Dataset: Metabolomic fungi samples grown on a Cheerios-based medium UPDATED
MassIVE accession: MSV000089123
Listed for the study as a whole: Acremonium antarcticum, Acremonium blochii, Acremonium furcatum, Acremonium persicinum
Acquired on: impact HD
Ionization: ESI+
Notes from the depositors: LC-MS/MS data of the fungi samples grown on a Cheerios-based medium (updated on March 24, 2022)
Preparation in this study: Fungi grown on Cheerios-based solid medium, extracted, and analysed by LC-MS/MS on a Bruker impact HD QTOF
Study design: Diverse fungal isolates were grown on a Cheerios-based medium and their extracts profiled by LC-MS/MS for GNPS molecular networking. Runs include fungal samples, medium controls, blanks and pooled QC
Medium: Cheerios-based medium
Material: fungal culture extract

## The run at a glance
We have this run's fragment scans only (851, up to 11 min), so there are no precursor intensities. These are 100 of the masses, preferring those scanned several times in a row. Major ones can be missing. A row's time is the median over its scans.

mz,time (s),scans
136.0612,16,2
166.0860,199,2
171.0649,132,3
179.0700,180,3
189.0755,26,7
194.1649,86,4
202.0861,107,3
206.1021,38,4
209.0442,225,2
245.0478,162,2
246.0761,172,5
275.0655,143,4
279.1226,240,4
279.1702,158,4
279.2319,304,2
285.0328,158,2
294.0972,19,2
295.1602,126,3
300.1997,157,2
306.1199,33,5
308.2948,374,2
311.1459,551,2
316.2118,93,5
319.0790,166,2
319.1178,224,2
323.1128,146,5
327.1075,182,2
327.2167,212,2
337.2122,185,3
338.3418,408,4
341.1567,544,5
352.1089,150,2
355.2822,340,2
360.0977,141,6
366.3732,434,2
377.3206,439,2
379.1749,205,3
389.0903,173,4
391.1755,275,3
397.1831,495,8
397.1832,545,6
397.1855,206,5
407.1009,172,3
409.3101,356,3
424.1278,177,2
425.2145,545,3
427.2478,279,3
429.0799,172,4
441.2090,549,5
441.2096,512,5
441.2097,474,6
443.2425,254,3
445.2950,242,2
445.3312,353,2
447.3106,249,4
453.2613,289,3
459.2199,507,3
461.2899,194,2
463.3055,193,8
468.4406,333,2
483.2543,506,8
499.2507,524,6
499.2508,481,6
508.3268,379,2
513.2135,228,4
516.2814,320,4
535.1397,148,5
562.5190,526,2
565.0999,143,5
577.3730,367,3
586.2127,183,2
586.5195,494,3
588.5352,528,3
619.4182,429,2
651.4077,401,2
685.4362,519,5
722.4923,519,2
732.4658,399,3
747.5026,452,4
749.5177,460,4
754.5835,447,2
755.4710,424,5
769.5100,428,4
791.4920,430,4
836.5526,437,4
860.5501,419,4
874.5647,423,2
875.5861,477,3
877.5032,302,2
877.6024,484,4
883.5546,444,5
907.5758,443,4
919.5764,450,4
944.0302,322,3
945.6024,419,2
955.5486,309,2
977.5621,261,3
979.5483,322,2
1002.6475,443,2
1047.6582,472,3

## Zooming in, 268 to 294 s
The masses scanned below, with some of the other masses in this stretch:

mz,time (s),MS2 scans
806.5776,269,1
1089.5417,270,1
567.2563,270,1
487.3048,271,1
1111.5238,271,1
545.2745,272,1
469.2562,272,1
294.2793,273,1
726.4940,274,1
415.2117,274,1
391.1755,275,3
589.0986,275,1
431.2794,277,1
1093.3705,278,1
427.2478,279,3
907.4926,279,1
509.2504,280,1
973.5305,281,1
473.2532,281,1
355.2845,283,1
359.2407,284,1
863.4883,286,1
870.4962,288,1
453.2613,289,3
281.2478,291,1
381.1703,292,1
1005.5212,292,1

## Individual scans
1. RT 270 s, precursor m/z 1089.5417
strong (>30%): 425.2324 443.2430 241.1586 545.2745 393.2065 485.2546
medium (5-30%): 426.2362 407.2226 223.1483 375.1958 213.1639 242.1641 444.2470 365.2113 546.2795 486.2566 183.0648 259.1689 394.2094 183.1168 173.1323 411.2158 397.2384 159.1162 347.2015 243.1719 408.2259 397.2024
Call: By mass alone: 173.1323 C13H17+, 159.1162 C12H15+.

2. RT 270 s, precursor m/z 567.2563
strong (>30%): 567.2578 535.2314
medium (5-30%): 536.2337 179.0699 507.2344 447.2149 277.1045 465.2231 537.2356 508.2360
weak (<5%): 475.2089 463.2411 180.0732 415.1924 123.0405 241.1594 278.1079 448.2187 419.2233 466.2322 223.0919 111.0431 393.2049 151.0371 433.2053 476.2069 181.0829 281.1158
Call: Best ion formula, uncertain: C30H40NaO9+.
Peak formulas, by exact mass: 179.0699: C10H11O3+; 277.1045: C13H18NaO5+; 465.2231: C26H34NaO6+; 507.2344: C28H36NaO7+ (C2H4O2 lost); 535.2314: C29H36NaO8+ (CH4O lost); 567.2578: precursor

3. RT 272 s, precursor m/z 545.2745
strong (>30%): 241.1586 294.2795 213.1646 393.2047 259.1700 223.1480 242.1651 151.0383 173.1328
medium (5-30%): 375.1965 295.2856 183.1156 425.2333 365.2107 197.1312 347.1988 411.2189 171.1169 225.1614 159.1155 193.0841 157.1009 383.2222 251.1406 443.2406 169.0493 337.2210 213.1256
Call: Composition C30H41O9+; not identified further.
Peak formulas, by exact mass: 151.0383: C8H7O3+; 157.1009: C12H13+; 159.1155: C12H15+; 169.0493: C8H9O4+; 171.1169: C13H15+; 173.1328: C13H17+; 183.1156: C14H15+; 197.1312: C15H17+; 223.1480: C17H19+; 241.1586: C17H21O+; 242.1651: C17H22O+•; 259.1700: C17H23O2+; 337.2210: C16H33O7+; 347.1988: C24H27O2+; 365.2107: C24H29O3+; 383.2222: C24H31O4+; 393.2047: C25H29O4+; 425.2333: C26H33O5+; 443.2406: C26H35O6+

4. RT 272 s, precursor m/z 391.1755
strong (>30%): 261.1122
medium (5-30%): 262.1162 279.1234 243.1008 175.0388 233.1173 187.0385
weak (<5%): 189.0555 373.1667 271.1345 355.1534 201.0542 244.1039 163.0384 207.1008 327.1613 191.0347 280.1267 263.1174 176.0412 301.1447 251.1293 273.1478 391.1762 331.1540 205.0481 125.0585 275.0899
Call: C21H27O7+; most likely C21H26O7 as [M+H]+. No structure assigned.
Peak formulas, by exact mass: 175.0388: C10H7O3+; 187.0385: C11H7O3+; 233.1173: C14H17O3+; 243.1008: C15H15O3+; 261.1122: C15H17O4+; 279.1234: C15H19O5+; 391.1762: precursor

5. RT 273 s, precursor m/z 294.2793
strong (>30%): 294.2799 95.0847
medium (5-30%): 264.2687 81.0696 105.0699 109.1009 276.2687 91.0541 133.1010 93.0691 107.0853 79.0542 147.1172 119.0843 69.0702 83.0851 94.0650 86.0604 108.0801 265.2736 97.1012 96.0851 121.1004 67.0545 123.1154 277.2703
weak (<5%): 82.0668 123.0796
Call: Composition C19H36NO+; not identified further.
Peak formulas, by exact mass: 67.0545: C5H7+; 69.0702: C5H9+; 79.0542: C6H7+; 81.0696: C6H9+; 83.0851: C6H11+; 86.0604: C4H8NO+; 91.0541: C7H7+; 93.0691: C7H9+; 94.0650: C6H8N+; 95.0847: C7H11+; 97.1012: C7H13+; 105.0699: C8H9+; 107.0853: C8H11+; 108.0801: C7H10N+; 109.1009: C8H13+; 119.0843: C9H11+; 121.1004: C9H13+; 133.1010: C10H13+; 147.1172: C11H15+; 264.2687: C18H34N+ (CH2O lost); 276.2687: C19H34N+ (H2O lost); 294.2799: precursor

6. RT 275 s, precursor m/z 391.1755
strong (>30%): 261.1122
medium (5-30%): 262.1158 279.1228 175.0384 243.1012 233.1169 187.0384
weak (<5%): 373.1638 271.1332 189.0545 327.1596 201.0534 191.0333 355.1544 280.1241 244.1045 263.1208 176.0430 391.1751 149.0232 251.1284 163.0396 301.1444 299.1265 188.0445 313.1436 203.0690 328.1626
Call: C21H27O7+; most likely C21H26O7 as [M+H]+. No structure assigned.
Peak formulas, by exact mass: 175.0384: C10H7O3+; 187.0384: C11H7O3+; 233.1169: C14H17O3+; 243.1012: C15H15O3+; 261.1122: C15H17O4+; 279.1228: C15H19O5+; 373.1638: C21H25O6+ (H2O lost); 391.1751: precursor

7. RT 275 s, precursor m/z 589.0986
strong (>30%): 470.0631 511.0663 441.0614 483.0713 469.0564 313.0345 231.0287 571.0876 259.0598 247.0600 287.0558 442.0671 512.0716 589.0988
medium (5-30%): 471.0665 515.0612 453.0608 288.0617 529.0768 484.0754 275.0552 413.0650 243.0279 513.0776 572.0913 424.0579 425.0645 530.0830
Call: Composition C30H21O13+; not identified further. Class: Naphthopyrans.
Peak formulas, by exact mass: 231.0287: C12H7O5+; 243.0279: C13H7O5+; 247.0600: C13H11O5+; 259.0598: C14H11O5+; 275.0552: C14H11O6+; 287.0558: C15H11O6+; 288.0617: C15H12O6+•; 313.0345: C16H9O7+; 413.0650: C24H13O7+; 425.0645: C25H13O7+; 441.0614: C25H13O8+; 470.0631: C26H14O9+•; 483.0713: C27H15O9+; 511.0663: C28H15O10+ (C2H6O3 lost); 515.0612: C27H15O11+ (C3H6O2 lost); 529.0768: C28H17O11+ (C2H4O2 lost); 530.0830: C28H18O11+•; 571.0876: C30H19O12+ (H2O lost); 589.0988: precursor

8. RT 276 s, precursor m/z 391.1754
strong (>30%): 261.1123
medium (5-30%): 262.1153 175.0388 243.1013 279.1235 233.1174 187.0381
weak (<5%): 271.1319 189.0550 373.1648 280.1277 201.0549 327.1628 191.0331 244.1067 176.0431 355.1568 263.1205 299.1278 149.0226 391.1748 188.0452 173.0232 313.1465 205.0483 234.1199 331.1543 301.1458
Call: C21H27O7+; most likely C21H26O7 as [M+H]+. No structure assigned.
Peak formulas, by exact mass: 175.0388: C10H7O3+; 187.0381: C11H7O3+; 233.1174: C14H17O3+; 243.1013: C15H15O3+; 261.1123: C15H17O4+; 279.1235: C15H19O5+; 391.1748: precursor

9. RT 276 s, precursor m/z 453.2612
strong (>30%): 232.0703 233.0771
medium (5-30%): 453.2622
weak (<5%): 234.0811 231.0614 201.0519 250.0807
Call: C26H38NaO5+; most likely C26H38O5 as [M+Na]+. No structure assigned.
Peak formulas, by exact mass: 232.0703: C11H13NaO4+•; 233.0771: C11H14NaO4+; 453.2622: precursor
Candidates for C26H38O5 [M+Na]+, with the chance of each: COC(=O)C1=C(C)C(C)(CC=C(C)CCC=C(C)CCC2OC2(C)C)C(=O)C(C)=C1O (0.21); C=C1CCC(O)C(C)(C)C1CCC(C)=CCC1(C)C(=O)C(C)=C(O)C(C(=O)OC)=C1C (0.05); COc1cc(C=CCO)cc(OC)c1OCC=C(C)CCC=C(C)CCC1OC1(C)C (in silico) (0.03); none of these (0.71)

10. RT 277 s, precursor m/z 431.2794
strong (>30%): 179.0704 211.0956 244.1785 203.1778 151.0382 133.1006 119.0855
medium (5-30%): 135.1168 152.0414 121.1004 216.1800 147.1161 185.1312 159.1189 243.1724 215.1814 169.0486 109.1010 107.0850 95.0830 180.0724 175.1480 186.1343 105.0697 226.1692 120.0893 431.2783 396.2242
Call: Best ion formula, uncertain: C26H39O5+.
Peak formulas, by exact mass: 105.0697: C8H9+; 107.0850: C8H11+; 109.1010: C8H13+; 119.0855: C9H11+; 121.1004: C9H13+; 133.1006: C10H13+; 135.1168: C10H15+; 147.1161: C11H15+; 151.0382: C8H7O3+; 169.0486: C8H9O4+; 175.1480: C13H19+; 179.0704: C10H11O3+; 185.1312: C14H17+; 203.1778: C15H23+; 211.0956: C11H15O4+; 243.1724: C17H23O+; 431.2783: precursor

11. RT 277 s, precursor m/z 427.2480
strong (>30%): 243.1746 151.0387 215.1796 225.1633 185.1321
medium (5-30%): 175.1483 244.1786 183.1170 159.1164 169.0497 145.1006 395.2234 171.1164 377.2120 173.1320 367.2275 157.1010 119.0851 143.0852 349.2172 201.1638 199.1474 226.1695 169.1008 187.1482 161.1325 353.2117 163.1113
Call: Composition C26H35O5+; not identified further.
Peak formulas, by exact mass: 119.0851: C9H11+; 143.0852: C11H11+; 145.1006: C11H13+; 151.0387: C8H7O3+; 157.1010: C12H13+; 159.1164: C12H15+; 161.1325: C12H17+; 163.1113: C11H15O+; 169.0497: C8H9O4+; 169.1008: C13H13+; 171.1164: C13H15+; 173.1320: C13H17+; 175.1483: C13H19+; 183.1170: C14H15+; 185.1321: C14H17+; 187.1482: C14H19+; 199.1474: C15H19+; 201.1638: C15H21+; 215.1796: C16H23+; 225.1633: C17H21+; 243.1746: C17H23O+; 349.2172: C24H29O2+ (C2H6O3 lost); 353.2117: C23H29O3+ (C3H6O2 lost); 367.2275: C24H31O3+ (C2H4O2 lost); 377.2120: C25H29O3+

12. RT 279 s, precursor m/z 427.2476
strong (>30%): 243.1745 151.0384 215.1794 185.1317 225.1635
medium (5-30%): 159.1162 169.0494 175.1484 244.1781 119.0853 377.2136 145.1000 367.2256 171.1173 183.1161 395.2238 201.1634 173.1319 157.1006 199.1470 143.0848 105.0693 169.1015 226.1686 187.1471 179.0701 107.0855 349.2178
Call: Composition C26H35O5+; not identified further.
Peak formulas, by exact mass: 105.0693: C8H9+; 107.0855: C8H11+; 119.0853: C9H11+; 143.0848: C11H11+; 145.1000: C11H13+; 151.0384: C8H7O3+; 157.1006: C12H13+; 159.1162: C12H15+; 169.0494: C8H9O4+; 169.1015: C13H13+; 171.1173: C13H15+; 173.1319: C13H17+; 175.1484: C13H19+; 179.0701: C10H11O3+; 183.1161: C14H15+; 185.1317: C14H17+; 187.1471: C14H19+; 199.1470: C15H19+; 201.1634: C15H21+; 215.1794: C16H23+; 225.1635: C17H21+; 243.1745: C17H23O+; 367.2256: C24H31O3+ (C2H4O2 lost)

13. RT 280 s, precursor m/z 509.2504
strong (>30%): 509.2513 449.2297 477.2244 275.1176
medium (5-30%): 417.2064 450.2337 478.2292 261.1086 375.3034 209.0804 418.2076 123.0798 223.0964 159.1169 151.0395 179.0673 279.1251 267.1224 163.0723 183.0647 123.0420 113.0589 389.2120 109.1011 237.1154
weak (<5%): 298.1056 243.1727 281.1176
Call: Best ion formula, uncertain: C28H38NaO7+.
Peak formulas, by exact mass: 109.1011: C8H13+; 113.0589: C6H9O2+; 123.0420: C5H8NaO2+; 151.0395: C8H7O3+; 159.1169: C12H15+; 163.0723: C8H12NaO2+; 179.0673: C8H12NaO3+; 183.0647: C9H11O4+; 209.0804: C11H13O4+; 223.0964: C12H15O4+; 243.1727: C17H23O+; 261.1086: C13H18NaO4+; 267.1224: C14H19O5+; 281.1176: C18H17O3+; 389.2120: C26H29O3+; 417.2064: C27H29O4+; 449.2297: C26H34NaO5+ (C2H4O2 lost); 477.2244: C27H34NaO6+ (CH4O lost); 509.2513: precursor

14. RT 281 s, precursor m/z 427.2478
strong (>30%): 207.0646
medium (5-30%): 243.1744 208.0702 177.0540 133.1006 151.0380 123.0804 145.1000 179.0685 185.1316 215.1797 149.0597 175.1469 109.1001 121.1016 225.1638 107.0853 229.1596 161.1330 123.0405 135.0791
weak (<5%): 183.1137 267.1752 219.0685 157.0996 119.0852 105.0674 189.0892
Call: C26H35O5+; most likely C26H34O5 as [M+H]+. No structure assigned.
Peak formulas, by exact mass: 107.0853: C8H11+; 109.1001: C8H13+; 119.0852: C9H11+; 121.1016: C9H13+; 133.1006: C10H13+; 135.0791: C9H11O+; 145.1000: C11H13+; 149.0597: C9H9O2+; 151.0380: C8H7O3+; 161.1330: C12H17+; 175.1469: C13H19+; 177.0540: C10H9O3+; 185.1316: C14H17+; 207.0646: C11H11O4+; 215.1797: C16H23+; 225.1638: C17H21+; 243.1744: C17H23O+
Candidates for C26H34O5 [M+H]+, with the chance of each: COc1c2c(c(C)c3c1C(=O)OC3)OC1(C)CCC3C(C)(C)C(=O)CCCC3(C)C1C2 (in silico) (0.19); none of these (0.81)

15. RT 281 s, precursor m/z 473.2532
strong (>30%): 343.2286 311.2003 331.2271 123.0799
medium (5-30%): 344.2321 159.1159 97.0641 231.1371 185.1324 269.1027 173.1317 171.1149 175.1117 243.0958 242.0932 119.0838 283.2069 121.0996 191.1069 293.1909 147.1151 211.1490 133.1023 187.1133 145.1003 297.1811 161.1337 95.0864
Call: Best ion formula, uncertain: C27H37O7+.

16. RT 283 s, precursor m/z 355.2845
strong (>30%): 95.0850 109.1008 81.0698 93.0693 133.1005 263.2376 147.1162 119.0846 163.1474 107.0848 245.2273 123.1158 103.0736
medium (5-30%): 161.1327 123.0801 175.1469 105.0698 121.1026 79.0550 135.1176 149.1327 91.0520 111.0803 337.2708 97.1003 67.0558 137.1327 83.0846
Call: C21H39O4+; most likely C21H38O4 as [M+H]+. No structure assigned. Class: Fatty Acyls.
Peak formulas, by exact mass: 81.0698: C6H9+; 83.0846: C6H11+; 93.0693: C7H9+; 95.0850: C7H11+; 97.1003: C7H13+; 105.0698: C8H9+; 107.0848: C8H11+; 109.1008: C8H13+; 111.0803: C7H11O+; 119.0846: C9H11+; 123.1158: C9H15+; 133.1005: C10H13+; 137.1327: C10H17+; 147.1162: C11H15+; 149.1327: C11H17+; 161.1327: C12H17+; 163.1474: C12H19+; 175.1469: C13H19+; 263.2376: C18H31O+ (C3H8O3 lost)

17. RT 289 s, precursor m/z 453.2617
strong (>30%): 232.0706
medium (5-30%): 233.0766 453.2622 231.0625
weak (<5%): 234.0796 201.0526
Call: C26H38NaO5+; most likely C26H38O5 as [M+Na]+. No structure assigned. Class: Prenol lipids.
Peak formulas, by exact mass: 231.0625: C11H12NaO4+; 232.0706: C11H13NaO4+•; 453.2622: precursor
Candidates for C26H38O5 [M+Na]+, with the chance of each: COC(=O)C1=C(C)C(C)(CC=C(C)CCC=C(C)CCC2OC2(C)C)C(=O)C(C)=C1O (0.21); C=C1CCC(O)C(C)(C)C1CCC(C)=CCC1(C)C(=O)C(C)=C(O)C(C(=O)OC)=C1C (0.05); COc1cc(C=CCO)cc(OC)c1OCC=C(C)CCC=C(C)CCC1OC1(C)C (in silico) (0.03); none of these (0.71)

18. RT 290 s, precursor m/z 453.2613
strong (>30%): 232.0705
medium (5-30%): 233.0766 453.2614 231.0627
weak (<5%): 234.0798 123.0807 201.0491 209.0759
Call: C26H38NaO5+; most likely C26H38O5 as [M+Na]+. No structure assigned.
Peak formulas, by exact mass: 231.0627: C11H12NaO4+; 232.0705: C11H13NaO4+•; 453.2614: precursor
Candidates for C26H38O5 [M+Na]+, with the chance of each: COC(=O)C1=C(C)C(C)(CC=C(C)CCC=C(C)CCC2OC2(C)C)C(=O)C(C)=C1O (0.21); C=C1CCC(O)C(C)(C)C1CCC(C)=CCC1(C)C(=O)C(C)=C(O)C(C(=O)OC)=C1C (0.05); COc1cc(C=CCO)cc(OC)c1OCC=C(C)CCC=C(C)CCC1OC1(C)C (in silico) (0.03); none of these (0.71)

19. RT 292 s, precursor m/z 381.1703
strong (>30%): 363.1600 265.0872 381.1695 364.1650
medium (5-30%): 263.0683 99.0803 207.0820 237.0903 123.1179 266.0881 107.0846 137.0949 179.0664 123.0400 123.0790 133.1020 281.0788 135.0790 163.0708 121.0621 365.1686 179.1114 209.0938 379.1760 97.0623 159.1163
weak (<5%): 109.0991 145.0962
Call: Neutral losses: H2O to 363.1600. By mass alone: 159.1163 C12H15+, 107.0846 C8H11+, 99.0803 C6H11O+.

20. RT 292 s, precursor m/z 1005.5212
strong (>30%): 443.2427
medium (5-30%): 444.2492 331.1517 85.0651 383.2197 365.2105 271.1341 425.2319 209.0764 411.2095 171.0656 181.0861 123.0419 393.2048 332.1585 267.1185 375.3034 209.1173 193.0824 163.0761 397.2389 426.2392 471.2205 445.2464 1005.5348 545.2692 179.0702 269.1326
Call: By mass alone: 85.0651 C5H9O+.

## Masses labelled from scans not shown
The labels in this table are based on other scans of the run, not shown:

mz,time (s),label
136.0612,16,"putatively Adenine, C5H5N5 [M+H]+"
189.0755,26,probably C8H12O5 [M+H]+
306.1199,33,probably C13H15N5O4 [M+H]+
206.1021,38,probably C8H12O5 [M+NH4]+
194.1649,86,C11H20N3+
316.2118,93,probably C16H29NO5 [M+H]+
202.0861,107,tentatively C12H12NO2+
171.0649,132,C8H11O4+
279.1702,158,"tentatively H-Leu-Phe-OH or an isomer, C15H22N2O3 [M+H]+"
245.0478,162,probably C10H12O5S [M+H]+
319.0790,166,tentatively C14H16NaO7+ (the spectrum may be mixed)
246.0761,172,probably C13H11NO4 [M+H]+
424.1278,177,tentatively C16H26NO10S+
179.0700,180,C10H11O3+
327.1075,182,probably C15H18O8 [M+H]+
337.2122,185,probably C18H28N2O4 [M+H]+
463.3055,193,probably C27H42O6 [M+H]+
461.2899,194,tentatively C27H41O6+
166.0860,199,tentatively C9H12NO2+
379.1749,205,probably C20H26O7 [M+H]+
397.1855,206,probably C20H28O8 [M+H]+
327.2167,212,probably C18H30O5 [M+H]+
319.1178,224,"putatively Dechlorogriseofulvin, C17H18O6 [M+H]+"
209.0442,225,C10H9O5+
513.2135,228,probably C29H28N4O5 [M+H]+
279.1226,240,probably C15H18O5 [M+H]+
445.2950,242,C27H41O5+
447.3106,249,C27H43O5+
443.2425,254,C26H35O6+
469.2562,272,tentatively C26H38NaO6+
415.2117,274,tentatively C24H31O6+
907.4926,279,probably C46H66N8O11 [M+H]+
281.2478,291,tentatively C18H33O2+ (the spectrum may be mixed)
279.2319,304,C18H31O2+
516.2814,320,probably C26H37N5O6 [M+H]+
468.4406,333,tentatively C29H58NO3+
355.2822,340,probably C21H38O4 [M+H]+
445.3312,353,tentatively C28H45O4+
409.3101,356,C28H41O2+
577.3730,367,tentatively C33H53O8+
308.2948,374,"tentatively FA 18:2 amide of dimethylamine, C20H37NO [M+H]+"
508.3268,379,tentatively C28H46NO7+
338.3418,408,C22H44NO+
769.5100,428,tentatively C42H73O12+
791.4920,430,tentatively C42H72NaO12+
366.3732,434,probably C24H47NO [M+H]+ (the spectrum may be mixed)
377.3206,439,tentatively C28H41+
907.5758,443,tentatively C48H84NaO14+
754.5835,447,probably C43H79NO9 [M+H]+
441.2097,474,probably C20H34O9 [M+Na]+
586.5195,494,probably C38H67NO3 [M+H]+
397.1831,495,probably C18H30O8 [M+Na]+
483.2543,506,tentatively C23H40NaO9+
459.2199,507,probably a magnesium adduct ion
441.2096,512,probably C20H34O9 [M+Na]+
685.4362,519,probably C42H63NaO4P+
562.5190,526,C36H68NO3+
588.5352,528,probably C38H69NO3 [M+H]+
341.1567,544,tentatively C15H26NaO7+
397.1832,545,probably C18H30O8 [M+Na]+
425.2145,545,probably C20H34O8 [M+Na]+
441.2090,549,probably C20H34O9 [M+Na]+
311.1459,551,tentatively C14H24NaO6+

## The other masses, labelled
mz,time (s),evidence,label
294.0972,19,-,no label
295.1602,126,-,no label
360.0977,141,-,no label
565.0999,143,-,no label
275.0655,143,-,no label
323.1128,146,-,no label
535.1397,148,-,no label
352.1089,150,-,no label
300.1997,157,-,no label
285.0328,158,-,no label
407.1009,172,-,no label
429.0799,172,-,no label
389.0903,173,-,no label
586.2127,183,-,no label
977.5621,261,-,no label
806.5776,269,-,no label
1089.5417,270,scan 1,no label
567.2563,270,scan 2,tentatively C30H40NaO9+
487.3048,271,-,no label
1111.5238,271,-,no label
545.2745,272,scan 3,C30H41O9+
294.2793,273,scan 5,C19H36NO+
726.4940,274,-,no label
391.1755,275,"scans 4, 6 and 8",probably C21H26O7 [M+H]+
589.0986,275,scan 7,C30H21O13+
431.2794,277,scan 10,tentatively C26H39O5+
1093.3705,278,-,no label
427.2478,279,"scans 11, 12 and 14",probably C26H34O5 [M+H]+
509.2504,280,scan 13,tentatively C28H38NaO7+
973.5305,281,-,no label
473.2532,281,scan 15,tentatively C27H37O7+
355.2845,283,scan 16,probably C21H38O4 [M+H]+
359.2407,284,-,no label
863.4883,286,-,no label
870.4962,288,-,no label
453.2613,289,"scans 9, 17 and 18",probably C26H38O5 [M+Na]+
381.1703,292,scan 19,no label
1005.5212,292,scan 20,no label
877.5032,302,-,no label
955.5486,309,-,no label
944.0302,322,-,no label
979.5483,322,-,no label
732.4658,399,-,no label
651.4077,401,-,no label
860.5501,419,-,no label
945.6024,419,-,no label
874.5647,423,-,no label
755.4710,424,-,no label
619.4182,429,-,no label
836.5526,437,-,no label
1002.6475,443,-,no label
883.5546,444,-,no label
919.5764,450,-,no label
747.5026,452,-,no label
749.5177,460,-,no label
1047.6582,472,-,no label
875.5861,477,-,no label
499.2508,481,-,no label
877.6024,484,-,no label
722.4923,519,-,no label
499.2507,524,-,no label